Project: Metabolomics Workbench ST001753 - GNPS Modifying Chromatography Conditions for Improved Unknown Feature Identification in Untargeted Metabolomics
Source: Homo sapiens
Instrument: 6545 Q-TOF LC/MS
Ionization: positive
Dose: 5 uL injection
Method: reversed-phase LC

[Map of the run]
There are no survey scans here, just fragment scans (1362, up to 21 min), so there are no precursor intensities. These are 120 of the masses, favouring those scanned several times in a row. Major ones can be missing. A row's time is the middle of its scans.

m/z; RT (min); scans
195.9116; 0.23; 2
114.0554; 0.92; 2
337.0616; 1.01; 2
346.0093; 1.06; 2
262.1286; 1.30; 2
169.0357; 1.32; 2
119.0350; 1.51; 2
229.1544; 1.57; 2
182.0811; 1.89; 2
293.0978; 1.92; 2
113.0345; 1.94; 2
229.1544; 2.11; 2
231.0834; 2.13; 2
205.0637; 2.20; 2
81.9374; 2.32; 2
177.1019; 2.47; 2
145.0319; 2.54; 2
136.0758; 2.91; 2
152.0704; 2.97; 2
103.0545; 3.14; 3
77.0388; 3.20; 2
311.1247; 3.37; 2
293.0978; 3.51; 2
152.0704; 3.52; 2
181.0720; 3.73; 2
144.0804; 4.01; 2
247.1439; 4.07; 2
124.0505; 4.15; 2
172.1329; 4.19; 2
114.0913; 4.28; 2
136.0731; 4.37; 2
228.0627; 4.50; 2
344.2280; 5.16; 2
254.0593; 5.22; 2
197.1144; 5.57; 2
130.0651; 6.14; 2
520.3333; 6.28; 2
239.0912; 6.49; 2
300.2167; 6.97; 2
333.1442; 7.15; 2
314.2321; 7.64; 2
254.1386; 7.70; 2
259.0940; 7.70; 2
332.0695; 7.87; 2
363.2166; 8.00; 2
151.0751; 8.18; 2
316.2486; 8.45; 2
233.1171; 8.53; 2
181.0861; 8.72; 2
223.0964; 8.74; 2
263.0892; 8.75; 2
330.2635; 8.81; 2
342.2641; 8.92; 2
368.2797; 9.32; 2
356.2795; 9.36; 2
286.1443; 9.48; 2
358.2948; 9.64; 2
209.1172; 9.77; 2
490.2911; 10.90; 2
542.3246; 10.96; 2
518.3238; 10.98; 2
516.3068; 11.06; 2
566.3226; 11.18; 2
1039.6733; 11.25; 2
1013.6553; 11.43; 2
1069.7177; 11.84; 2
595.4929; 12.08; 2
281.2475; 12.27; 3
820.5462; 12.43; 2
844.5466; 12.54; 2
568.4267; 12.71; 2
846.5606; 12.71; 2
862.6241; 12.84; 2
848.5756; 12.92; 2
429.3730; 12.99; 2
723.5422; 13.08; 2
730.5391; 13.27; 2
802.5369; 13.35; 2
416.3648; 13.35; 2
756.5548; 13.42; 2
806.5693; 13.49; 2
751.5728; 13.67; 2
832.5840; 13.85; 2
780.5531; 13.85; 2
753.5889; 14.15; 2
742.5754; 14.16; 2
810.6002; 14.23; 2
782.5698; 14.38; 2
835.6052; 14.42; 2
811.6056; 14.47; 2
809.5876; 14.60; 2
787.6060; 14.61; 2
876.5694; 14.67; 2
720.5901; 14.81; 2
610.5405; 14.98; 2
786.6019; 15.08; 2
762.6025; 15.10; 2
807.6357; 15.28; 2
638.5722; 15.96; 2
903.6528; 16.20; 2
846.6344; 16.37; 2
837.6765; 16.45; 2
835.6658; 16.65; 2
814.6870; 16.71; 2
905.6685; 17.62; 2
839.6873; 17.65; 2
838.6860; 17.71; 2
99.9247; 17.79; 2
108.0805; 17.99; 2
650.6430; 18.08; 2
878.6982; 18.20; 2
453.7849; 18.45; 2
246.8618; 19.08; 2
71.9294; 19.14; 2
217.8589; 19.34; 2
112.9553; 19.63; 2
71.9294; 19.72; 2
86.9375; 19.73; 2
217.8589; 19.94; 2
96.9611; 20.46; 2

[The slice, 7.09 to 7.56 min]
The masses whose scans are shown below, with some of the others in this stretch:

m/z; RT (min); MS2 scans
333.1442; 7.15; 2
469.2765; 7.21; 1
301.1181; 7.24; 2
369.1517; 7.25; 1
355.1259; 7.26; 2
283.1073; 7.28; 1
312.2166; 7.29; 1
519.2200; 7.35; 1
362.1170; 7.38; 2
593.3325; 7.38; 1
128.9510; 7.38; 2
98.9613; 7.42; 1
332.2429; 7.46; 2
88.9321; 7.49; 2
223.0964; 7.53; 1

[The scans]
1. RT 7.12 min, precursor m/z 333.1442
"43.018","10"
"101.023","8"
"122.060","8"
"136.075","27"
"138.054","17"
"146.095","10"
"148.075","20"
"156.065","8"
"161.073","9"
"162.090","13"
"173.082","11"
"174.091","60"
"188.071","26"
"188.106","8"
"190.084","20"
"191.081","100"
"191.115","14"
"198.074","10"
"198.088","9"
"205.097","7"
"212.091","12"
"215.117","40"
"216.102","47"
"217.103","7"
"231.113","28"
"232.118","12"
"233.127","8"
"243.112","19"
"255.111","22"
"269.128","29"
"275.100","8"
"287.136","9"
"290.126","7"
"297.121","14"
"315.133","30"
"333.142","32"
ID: C17H21N2O5+; most likely C17H20N2O5 as [M+H]+. No structure assigned. (p = 0.87)

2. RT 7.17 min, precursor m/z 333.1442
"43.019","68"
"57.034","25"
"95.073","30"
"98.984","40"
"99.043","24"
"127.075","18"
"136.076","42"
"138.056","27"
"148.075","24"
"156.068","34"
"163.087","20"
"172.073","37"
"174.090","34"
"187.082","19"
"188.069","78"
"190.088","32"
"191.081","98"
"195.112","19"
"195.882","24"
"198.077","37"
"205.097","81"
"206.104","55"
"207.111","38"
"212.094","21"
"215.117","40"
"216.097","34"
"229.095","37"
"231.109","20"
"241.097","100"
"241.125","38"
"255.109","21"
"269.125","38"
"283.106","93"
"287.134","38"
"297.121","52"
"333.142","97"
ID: Mass differences fit 2 H2O to 297.121. By mass alone: 127.075 C7H11O2+, 57.034 C3H5O+. No formula scored well. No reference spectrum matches.

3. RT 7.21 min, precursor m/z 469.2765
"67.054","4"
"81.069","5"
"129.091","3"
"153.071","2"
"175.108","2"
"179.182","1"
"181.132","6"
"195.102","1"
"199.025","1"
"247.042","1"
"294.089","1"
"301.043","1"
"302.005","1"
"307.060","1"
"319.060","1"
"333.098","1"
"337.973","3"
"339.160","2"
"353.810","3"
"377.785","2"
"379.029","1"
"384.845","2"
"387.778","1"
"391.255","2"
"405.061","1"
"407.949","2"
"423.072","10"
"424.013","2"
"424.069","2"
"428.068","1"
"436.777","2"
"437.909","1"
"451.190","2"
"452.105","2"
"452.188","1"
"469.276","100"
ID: By mass alone: 129.091 C7H13O2+, 81.069 C6H9+, 67.054 C5H7+. No formula scored well. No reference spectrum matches.

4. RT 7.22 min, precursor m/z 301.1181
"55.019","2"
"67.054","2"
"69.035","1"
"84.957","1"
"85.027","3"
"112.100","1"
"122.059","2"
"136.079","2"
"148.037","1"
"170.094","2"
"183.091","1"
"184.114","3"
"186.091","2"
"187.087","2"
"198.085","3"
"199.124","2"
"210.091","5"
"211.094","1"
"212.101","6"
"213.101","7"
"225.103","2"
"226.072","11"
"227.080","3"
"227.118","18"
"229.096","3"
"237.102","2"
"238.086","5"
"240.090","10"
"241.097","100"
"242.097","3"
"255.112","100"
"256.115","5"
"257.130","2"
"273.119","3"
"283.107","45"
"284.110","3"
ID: C16H17N2O4+; most likely C16H16N2O4 as [M+H]+. No structure assigned. (p = 0.89)

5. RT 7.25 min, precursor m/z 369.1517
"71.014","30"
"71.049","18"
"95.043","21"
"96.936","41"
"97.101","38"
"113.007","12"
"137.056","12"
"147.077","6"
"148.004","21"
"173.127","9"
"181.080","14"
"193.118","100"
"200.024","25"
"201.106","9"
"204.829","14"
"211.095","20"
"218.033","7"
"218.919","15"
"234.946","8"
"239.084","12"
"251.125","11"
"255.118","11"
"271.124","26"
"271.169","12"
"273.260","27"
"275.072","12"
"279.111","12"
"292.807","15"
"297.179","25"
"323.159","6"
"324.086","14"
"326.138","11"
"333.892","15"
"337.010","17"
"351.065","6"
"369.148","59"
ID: By mass alone: 147.077 C5H11N2O3+, 97.101 C7H13+. No formula scored well. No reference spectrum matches.

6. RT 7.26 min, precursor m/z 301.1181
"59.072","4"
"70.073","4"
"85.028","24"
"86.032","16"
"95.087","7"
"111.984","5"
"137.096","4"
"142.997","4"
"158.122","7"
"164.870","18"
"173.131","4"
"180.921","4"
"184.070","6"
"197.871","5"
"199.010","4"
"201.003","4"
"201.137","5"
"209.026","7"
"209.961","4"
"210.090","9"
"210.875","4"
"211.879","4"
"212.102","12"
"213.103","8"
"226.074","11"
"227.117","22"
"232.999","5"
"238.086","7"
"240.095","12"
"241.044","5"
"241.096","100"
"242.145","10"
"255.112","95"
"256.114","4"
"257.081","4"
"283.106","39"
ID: Mass differences fit CH2O2 to 255.112, C2H4O2 to 241.096, C2H2O3 to 227.117. Ion formula C16H17N2O4+; adduct and structure open. This scan alone may not settle the call. (p = 0.92)

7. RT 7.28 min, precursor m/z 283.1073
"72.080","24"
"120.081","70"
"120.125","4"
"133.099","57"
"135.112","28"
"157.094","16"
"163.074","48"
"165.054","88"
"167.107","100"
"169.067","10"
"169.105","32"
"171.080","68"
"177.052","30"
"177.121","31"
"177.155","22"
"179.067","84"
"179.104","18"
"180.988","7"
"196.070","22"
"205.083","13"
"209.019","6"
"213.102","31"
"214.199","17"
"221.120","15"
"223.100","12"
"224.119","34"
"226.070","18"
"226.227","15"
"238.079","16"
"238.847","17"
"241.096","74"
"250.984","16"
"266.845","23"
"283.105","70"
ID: Mass differences fit C2H2O to 241.096. By mass alone: 167.107 C10H15O2+, 120.081 C8H10N+, 72.080 C4H10N+. Possible markers: 120.081 (phenylalanine immonium). No formula scored well. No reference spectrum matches.

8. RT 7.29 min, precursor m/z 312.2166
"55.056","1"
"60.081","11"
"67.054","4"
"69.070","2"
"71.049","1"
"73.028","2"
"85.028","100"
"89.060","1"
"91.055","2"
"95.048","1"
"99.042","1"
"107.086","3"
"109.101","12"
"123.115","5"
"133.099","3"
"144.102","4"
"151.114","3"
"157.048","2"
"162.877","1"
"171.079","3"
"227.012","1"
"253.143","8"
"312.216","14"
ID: Peaks explained: 253.143 C14H21O4+, 109.101 C8H13+, 85.028 C4H5O2+, 67.054 C5H7+, 60.081 C3H10N+. Level 3: CAR 10:2 | C17H29NO4 | [M+H]+.

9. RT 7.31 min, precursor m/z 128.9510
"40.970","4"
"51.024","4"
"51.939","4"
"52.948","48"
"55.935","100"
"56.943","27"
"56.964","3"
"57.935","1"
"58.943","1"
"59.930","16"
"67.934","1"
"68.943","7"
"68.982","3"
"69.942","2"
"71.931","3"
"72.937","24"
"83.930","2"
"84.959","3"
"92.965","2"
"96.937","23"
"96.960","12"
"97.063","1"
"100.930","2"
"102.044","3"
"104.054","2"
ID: Likely inorganic or metal-containing ion. (p = 0.80)

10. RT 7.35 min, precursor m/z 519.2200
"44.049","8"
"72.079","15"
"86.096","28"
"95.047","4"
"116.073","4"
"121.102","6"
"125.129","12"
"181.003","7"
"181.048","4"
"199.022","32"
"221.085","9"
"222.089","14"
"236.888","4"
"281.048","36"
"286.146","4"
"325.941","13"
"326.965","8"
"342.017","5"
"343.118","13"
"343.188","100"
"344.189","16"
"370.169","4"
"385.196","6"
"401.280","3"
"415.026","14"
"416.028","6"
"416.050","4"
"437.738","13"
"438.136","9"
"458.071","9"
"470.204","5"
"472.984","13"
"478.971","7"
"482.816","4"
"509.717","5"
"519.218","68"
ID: Mass differences fit C6H8O6 to 343.188. By mass alone: 86.096 C5H12N+, 44.049 C2H6N+. Possible markers: 86.096 (leucine or isoleucine immonium). No formula scored well. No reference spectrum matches.

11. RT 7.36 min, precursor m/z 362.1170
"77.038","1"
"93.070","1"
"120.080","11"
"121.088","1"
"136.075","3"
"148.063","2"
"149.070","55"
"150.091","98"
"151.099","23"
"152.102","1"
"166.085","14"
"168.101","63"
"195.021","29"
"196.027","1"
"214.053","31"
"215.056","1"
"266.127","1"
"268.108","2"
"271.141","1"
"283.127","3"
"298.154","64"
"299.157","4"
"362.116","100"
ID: Fragments: 298.154 C17H20N3O2+, 168.101 C9H14NO2+, 150.091 C9H12NO+. Level 3: C17H19N3O4S | [M+H]+ | Omeprazole sulfone or isomer | c1(C)c(CS(=O)(=O)c2nc3cc(OC)ccc3[nH]2)ncc(C)c1OC. Class: Organoheterocyclic compounds > Benzimidazoles.

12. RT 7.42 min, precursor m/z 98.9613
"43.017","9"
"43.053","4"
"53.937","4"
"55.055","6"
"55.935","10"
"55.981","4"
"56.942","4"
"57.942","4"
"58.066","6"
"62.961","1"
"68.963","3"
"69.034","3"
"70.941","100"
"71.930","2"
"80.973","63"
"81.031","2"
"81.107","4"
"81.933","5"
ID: Likely inorganic or metal-containing ion. (p = 0.80)

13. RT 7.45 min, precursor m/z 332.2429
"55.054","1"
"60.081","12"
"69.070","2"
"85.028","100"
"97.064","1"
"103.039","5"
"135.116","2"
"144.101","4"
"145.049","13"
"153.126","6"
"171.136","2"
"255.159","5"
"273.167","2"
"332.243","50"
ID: Level 3: CAR 10:0;O | C17H33NO5 | [M+H]+.

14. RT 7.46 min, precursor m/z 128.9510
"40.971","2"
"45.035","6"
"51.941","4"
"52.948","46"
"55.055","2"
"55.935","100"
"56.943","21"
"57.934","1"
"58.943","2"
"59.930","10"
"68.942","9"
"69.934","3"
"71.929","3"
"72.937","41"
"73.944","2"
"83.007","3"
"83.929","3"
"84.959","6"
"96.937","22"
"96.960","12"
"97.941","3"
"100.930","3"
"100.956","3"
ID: Likely inorganic or metal-containing ion. (p = 0.80)

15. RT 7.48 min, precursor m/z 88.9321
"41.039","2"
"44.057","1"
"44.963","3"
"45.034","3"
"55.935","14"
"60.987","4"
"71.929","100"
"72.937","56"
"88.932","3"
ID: Likely inorganic or metal-containing ion. (p = 0.80)

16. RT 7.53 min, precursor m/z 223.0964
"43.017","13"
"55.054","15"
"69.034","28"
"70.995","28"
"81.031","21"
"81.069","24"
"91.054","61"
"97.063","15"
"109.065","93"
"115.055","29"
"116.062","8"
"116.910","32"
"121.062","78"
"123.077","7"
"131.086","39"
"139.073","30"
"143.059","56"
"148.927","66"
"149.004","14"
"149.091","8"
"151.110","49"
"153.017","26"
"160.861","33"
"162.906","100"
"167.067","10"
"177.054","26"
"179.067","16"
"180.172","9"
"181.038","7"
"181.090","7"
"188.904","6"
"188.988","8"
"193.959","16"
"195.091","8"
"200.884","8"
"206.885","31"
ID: Mass differences fit C2H6O to 177.054, C5H8O4 to 91.054. C12H15O4+; most likely C12H14O4 as [M+H]+. No structure assigned. Much of the strong signal is not assigned to this ion.

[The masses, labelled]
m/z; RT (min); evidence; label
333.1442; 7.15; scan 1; probably C17H20N2O5 [M+H]+
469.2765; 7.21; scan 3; unknown
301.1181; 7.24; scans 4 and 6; probably C16H16N2O4 [M+H]+
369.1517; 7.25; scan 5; unknown
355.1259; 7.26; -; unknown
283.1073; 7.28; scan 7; unknown
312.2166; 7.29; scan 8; CAR 10:2, C17H29NO4 [M+H]+
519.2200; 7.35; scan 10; unknown
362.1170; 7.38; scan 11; tentatively Omeprazole sulfone or an isomer, C17H19N3O4S [M+H]+
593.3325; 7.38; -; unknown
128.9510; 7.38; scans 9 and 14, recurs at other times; probably an inorganic or metal-containing ion (perhaps background, or a peak's tail)
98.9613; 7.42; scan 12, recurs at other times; probably an inorganic or metal-containing ion (perhaps background, or a peak's tail)
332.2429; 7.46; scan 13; CAR 10:0;O, C17H33NO5 [M+H]+
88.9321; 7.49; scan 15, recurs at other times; probably an inorganic or metal-containing ion (perhaps background, or a peak's tail)
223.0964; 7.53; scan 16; probably C12H14O4 [M+H]+ (the spectrum may be mixed)